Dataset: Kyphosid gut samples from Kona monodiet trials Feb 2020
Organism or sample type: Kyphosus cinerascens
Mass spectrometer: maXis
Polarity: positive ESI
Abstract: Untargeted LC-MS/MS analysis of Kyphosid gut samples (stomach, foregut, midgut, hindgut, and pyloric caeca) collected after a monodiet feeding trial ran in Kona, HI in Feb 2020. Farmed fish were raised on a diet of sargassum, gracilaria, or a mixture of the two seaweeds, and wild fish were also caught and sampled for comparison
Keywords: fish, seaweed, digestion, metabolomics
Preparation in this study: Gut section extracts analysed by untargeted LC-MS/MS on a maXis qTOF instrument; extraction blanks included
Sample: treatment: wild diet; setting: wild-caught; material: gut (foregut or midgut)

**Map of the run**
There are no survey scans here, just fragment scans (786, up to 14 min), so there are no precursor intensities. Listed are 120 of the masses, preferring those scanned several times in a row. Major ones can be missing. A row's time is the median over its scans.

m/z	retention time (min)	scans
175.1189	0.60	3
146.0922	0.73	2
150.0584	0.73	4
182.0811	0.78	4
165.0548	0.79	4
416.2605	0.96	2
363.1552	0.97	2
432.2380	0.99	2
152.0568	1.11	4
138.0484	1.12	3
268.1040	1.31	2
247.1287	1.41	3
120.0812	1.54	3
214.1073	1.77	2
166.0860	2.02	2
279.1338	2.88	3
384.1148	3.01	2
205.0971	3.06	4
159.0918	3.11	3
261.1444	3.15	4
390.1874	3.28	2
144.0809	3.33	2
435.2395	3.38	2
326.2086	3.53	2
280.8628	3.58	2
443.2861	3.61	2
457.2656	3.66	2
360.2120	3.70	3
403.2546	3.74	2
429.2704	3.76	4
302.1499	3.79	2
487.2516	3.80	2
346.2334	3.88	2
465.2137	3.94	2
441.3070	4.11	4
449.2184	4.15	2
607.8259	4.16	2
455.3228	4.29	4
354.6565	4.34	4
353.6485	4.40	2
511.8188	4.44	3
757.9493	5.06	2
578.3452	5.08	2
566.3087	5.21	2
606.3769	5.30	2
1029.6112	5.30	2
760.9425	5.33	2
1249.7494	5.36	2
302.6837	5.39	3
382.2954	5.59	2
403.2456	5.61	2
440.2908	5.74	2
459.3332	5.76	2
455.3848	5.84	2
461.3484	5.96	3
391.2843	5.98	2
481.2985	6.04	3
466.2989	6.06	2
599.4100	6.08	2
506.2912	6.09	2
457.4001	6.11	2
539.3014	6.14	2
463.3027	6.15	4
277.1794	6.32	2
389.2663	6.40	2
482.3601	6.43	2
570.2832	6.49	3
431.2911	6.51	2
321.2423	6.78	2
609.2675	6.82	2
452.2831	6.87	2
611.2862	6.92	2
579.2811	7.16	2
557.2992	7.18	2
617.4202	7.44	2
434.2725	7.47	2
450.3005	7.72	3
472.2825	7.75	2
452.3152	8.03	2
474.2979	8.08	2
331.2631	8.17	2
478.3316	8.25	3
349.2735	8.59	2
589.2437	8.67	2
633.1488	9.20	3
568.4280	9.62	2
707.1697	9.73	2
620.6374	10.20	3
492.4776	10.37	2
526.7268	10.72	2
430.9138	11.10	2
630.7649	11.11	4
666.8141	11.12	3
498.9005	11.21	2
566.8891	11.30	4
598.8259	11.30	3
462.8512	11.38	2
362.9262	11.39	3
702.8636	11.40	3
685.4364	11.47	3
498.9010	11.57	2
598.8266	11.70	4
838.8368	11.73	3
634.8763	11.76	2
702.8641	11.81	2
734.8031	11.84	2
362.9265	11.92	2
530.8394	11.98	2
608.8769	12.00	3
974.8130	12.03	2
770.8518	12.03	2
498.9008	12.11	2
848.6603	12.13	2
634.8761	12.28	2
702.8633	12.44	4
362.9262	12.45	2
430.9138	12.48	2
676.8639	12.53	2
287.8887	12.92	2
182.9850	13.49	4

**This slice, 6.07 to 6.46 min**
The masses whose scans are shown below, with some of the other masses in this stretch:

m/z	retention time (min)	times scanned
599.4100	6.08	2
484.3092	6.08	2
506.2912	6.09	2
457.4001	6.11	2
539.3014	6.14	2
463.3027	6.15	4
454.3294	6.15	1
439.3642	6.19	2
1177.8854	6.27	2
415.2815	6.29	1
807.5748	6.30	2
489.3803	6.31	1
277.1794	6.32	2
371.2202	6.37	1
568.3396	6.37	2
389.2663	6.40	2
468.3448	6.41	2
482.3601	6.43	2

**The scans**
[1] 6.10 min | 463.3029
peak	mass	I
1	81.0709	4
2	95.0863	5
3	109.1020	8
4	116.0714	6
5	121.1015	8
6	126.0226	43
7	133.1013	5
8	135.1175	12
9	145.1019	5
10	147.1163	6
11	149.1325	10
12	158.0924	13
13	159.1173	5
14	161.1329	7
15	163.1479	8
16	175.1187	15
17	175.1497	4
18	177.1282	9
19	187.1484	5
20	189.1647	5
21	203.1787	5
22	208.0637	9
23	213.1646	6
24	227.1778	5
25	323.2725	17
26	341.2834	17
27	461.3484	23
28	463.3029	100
By mass alone: 161.1329 C12H17+, 159.1173 C12H15+, 158.0924 C6H12N3O2+, 149.1325 C11H17+, 145.1019 C11H13+, 135.1175 C10H15+, 133.1013 C10H13+, 121.1015 C9H13+.

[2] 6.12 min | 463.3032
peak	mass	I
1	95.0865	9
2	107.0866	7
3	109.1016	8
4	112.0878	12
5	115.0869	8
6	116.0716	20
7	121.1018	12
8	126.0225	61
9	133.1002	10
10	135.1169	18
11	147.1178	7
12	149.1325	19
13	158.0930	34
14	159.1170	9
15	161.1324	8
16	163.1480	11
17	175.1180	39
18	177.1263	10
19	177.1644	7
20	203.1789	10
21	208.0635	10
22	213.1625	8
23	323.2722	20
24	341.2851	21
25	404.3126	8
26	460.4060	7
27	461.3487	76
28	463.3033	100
By mass alone: 163.1480 C12H19+, 161.1324 C12H17+, 159.1170 C12H15+, 158.0930 C6H12N3O2+, 149.1325 C11H17+, 135.1169 C10H15+, 121.1018 C9H13+, 115.0869 C5H11N2O+, 109.1016 C8H13+.

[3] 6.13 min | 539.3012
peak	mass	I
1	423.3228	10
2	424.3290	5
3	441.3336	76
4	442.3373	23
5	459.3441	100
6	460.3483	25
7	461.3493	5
Likely formula C27H48O7S ([M+Na]+, ion C27H48NaO7S+). Confidence 0.87. Class: Steroids and steroid derivatives.
Peaks: m/z 459.3441 C27H48NaO4+ loss of SO3; m/z 441.3336 C27H46NaO3+ loss of H2O4S

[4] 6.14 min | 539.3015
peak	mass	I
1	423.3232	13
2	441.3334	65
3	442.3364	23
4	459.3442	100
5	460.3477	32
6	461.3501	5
Likely formula C27H48O7S ([M+Na]+, ion C27H48NaO7S+).

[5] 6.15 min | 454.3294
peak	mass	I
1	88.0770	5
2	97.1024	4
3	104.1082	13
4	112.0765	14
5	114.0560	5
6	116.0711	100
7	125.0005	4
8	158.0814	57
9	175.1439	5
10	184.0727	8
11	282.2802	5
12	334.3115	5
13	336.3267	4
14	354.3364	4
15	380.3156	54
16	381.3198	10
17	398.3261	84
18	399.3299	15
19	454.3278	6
Probably LPC O-14:0, C22H48NO6P, as [M+H]+. Confidence 0.75.
Peaks: m/z 454.3278 C22H49NO6P+ (precursor); m/z 354.3364 C22H44NO2+; m/z 282.2802 C18H36NO+; m/z 158.0814 C7H12NO3+; m/z 125.0005 C2H6O4P+; m/z 116.0711 C5H10NO2+; m/z 114.0560 C5H8NO2+; m/z 112.0765 C6H10NO+; m/z 104.1082 C5H14NO+; m/z 97.1024 C7H13+

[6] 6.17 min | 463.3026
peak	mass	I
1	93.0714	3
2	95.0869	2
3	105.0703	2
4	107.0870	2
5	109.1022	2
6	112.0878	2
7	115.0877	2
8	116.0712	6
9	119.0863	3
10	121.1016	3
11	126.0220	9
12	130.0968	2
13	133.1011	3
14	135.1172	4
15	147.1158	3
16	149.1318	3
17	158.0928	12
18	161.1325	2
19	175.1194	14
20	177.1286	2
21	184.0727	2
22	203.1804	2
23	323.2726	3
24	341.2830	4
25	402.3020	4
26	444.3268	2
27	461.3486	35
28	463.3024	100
By mass alone: 161.1325 C12H17+, 158.0928 C6H12N3O2+, 135.1172 C10H15+, 133.1011 C10H13+, 121.1016 C9H13+, 119.0863 C9H11+, 116.0712 C5H10NO2+, 105.0703 C8H9+.

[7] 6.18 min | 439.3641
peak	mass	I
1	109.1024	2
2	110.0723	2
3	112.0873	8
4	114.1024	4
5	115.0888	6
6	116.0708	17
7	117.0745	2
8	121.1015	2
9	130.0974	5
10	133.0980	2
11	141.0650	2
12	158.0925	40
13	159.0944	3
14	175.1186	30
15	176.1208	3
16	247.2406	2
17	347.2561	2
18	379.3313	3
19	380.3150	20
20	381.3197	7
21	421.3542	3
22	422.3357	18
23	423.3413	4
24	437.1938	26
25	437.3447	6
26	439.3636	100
Probably FA 18:1 amide of arginine, C24H46N4O3, as [M+H]+. Confidence 0.83.
Peaks: m/z 439.3636 C24H47N4O3+ (precursor); m/z 421.3542 C24H45N4O2+ loss of H2O; m/z 380.3150 C21H40N4O2+•; m/z 175.1186 C6H15N4O2+; m/z 158.0925 C6H12N3O2+; m/z 133.0980 C5H13N2O2+; m/z 130.0974 C5H12N3O+; m/z 121.1015 C9H13+; m/z 116.0708 C5H10NO2+; m/z 114.1024 C5H12N3+; m/z 112.0873 C5H10N3+; m/z 110.0723 C5H8N3+

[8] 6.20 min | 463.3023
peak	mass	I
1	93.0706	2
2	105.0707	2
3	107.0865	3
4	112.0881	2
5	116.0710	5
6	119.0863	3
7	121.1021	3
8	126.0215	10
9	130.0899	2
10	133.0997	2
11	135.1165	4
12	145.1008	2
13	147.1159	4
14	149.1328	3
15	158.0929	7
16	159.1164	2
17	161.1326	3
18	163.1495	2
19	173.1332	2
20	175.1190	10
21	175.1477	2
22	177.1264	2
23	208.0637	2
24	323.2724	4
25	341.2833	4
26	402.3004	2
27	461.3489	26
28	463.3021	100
By mass alone: 173.1332 C13H17+, 161.1326 C12H17+, 158.0929 C6H12N3O2+, 149.1328 C11H17+, 119.0863 C9H11+, 116.0710 C5H10NO2+, 93.0706 C7H9+.

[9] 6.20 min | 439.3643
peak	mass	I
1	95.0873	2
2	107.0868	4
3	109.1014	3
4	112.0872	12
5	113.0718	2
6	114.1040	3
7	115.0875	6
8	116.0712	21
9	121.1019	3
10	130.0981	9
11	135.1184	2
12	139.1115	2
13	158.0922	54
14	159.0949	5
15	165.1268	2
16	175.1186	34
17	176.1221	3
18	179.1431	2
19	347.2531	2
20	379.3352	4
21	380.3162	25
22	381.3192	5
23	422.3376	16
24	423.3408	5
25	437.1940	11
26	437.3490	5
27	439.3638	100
Probably FA 18:1 amide of arginine, C24H46N4O3, as [M+H]+. Confidence 0.85.
Peaks: m/z 439.3638 C24H47N4O3+ (precursor); m/z 422.3376 C24H44N3O3+ loss of NH3; m/z 380.3162 C23H42NO3+ loss of CH5N3; m/z 179.1431 C12H19O+; m/z 175.1186 C6H15N4O2+; m/z 158.0922 C6H12N3O2+; m/z 139.1115 C9H15O+; m/z 130.0981 C5H12N3O+; m/z 121.1019 C9H13+; m/z 116.0712 C5H10NO2+; m/z 115.0875 C5H11N2O+; m/z 113.0718 C5H9N2O+; m/z 112.0872 C5H10N3+; m/z 109.1014 C8H13+

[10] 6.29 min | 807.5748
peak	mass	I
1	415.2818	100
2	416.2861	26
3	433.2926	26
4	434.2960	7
Ion formula C48H80NaO8+; adduct and structure open. Confidence 0.97. Class: Steroids and steroid derivatives.
Peaks: m/z 433.2926 C24H42NaO5+; m/z 415.2818 C24H40NaO4+

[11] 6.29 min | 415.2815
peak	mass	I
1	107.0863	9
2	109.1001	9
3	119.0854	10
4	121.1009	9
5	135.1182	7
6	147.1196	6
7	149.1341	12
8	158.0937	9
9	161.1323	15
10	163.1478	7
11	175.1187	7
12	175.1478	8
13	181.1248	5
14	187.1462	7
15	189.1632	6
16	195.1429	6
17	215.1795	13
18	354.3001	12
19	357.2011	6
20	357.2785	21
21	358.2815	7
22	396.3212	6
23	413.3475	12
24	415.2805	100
Ion formula C24H40NaO4+; adduct and structure open. Confidence 0.99. Class: Steroids and steroid derivatives. Possibly formed in the source.
Peaks: m/z 415.2805 C24H40NaO4+ (precursor); m/z 357.2785 C24H37O2+; m/z 215.1795 C16H23+; m/z 189.1632 C14H21+; m/z 175.1478 C13H19+; m/z 163.1478 C12H19+; m/z 161.1323 C12H17+; m/z 121.1009 C9H13+; m/z 119.0854 C9H11+; m/z 107.0863 C8H11+

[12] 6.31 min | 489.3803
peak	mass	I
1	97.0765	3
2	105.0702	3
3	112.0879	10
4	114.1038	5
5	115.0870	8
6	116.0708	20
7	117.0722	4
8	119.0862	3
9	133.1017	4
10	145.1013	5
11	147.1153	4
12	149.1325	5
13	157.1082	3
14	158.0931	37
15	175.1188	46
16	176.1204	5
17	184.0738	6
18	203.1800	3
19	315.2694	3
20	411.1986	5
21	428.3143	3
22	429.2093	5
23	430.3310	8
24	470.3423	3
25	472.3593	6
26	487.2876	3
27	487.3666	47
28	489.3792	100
Likely formula C28H48N4O3 ([M+H]+, ion C28H49N4O3+). Confidence 0.96. Class: Carboxylic acids and derivatives.
Peaks: m/z 489.3792 C28H49N4O3+ (precursor); m/z 430.3310 C25H42N4O2+•; m/z 315.2694 C22H35O+; m/z 203.1800 C15H23+; m/z 175.1188 C6H15N4O2+; m/z 158.0931 C6H12N3O2+; m/z 157.1082 C6H13N4O+; m/z 149.1325 C11H17+; m/z 145.1013 C11H13+; m/z 133.1017 C10H13+; m/z 119.0862 C9H11+; m/z 116.0708 C5H10NO2+; m/z 115.0870 C5H11N2O+; m/z 114.1038 C5H12N3+; m/z 112.0879 C5H10N3+; m/z 105.0702 C8H9+; m/z 97.0765 C5H9N2+

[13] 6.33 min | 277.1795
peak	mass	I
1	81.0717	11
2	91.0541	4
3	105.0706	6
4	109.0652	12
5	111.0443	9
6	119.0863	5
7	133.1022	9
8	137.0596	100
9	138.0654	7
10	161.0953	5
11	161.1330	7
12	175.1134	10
Ion formula C17H25O3+; adduct and structure open. Confidence 1.00.
Peaks: m/z 161.1330 C12H17+; m/z 137.0596 C8H9O2+; m/z 133.1022 C10H13+; m/z 119.0863 C9H11+; m/z 111.0443 C6H7O2+; m/z 109.0652 C7H9O+; m/z 105.0706 C8H9+; m/z 91.0541 C7H7+

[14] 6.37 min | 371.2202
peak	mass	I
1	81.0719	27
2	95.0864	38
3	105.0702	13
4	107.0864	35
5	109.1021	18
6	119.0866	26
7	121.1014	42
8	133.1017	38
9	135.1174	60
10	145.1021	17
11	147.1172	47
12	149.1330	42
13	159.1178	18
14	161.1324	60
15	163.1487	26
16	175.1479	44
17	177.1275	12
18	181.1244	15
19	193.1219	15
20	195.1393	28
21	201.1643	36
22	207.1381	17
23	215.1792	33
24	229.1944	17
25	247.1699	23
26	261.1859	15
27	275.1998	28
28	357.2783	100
Likely formula C21H32O4 ([M+Na]+, ion C21H32NaO4+). Confidence 0.79.
Candidates for C21H32O4 [M+Na]+, with the chance of each: Alfadolone, CC12CC(=O)C3C(CCC4CC(O)CCC43C)C1CCC2C(=O)CO 0.44; 17alpha,21-Dihydroxypregnenolone, CC12CCC(O)CC1=CCC1C2CCC2(C)C1CCC2(O)C(=O)CO 0.04; not listed 0.52
Peaks: m/z 261.1859 C17H25O2+; m/z 247.1699 C16H23O2+; m/z 215.1792 C16H23+; m/z 207.1381 C13H19O2+; m/z 201.1643 C15H21+; m/z 195.1393 C12H19O2+; m/z 193.1219 C12H17O2+; m/z 177.1275 C12H17O+; m/z 175.1479 C13H19+; m/z 163.1487 C12H19+; m/z 161.1324 C12H17+; m/z 159.1178 C12H15+; m/z 149.1330 C11H17+; m/z 147.1172 C11H15+; m/z 145.1021 C11H13+; m/z 135.1174 C10H15+; m/z 133.1017 C10H13+; m/z 121.1014 C9H13+; m/z 119.0866 C9H11+; m/z 109.1021 C8H13+; m/z 107.0864 C8H11+; m/z 105.0702 C8H9+; m/z 95.0864 C7H11+

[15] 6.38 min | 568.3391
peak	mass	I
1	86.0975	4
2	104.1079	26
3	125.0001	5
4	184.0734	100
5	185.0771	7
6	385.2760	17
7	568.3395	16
[M+H]+ of LPC 22:6, C30H50NO7P (rule-based lipid annotation).
Peaks: m/z 568.3395 C30H51NO7P+ (precursor); m/z 184.0734 C5H15NO4P+; m/z 125.0001 C2H6O4P+; m/z 104.1079 C5H14NO+; m/z 86.0975 C5H12N+

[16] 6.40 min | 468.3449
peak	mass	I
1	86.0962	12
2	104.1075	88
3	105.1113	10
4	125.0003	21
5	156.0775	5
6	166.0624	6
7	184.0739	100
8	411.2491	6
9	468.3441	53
Probably LPC O-15:0, C23H50NO6P, as [M+H]+. Confidence 0.79.
Peaks: m/z 468.3441 C23H51NO6P+ (precursor); m/z 184.0739 C5H15NO4P+; m/z 166.0624 C5H13NO3P+; m/z 125.0003 C2H6O4P+; m/z 104.1075 C5H14NO+; m/z 86.0962 C5H12N+

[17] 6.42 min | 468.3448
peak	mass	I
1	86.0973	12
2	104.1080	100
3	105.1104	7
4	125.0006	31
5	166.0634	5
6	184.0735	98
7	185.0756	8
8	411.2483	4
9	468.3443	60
Tentatively the lipid LPC O-15:0 (C23H50NO6P, [M+H]+). Confidence 0.61.
Peaks: m/z 468.3443 C23H51NO6P+ (precursor); m/z 184.0735 C5H15NO4P+; m/z 166.0634 C5H13NO3P+; m/z 125.0006 C2H6O4P+; m/z 104.1080 C5H14NO+; m/z 86.0973 C5H12N+

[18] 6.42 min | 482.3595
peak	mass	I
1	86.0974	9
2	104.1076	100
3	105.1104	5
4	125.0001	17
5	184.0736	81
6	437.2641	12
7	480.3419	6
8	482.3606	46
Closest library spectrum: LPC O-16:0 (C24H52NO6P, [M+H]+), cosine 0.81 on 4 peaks; too weak to name it. Ranked ion formulas (unconfirmed): C24H53NO6P+ 0.19. By mass alone: 104.1076 C5H14NO+.

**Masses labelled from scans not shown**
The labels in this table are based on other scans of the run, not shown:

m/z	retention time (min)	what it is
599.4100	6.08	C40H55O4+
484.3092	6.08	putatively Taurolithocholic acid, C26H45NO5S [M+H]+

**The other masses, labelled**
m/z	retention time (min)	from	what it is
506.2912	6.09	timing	probably [M+Na]+ of the molecule that gives 484.3092 (putatively Taurolithocholic acid)
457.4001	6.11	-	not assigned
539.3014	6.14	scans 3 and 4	probably C27H48O7S [M+Na]+
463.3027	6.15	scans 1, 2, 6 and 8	not assigned
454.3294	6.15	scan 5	likely LPC O-14:0, C22H48NO6P [M+H]+
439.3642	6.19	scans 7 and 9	likely FA 18:1 amide of arginine, C24H46N4O3 [M+H]+
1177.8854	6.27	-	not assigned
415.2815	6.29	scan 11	C24H40NaO4+
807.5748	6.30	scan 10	C48H80NaO8+
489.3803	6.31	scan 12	probably C28H48N4O3 [M+H]+
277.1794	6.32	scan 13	C17H25O3+
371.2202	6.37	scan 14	probably C21H32O4 [M+Na]+
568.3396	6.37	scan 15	LPC 22:6, C30H50NO7P [M+H]+
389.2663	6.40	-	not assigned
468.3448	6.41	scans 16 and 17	likely LPC O-15:0, C23H50NO6P [M+H]+
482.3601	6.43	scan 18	not assigned

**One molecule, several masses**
- At 6.08 min, 2 masses probably come from one molecule, putatively Taurolithocholic acid (C26H45NO5S): 484.3092 [M+H]+ and 506.2912 [M+Na]+.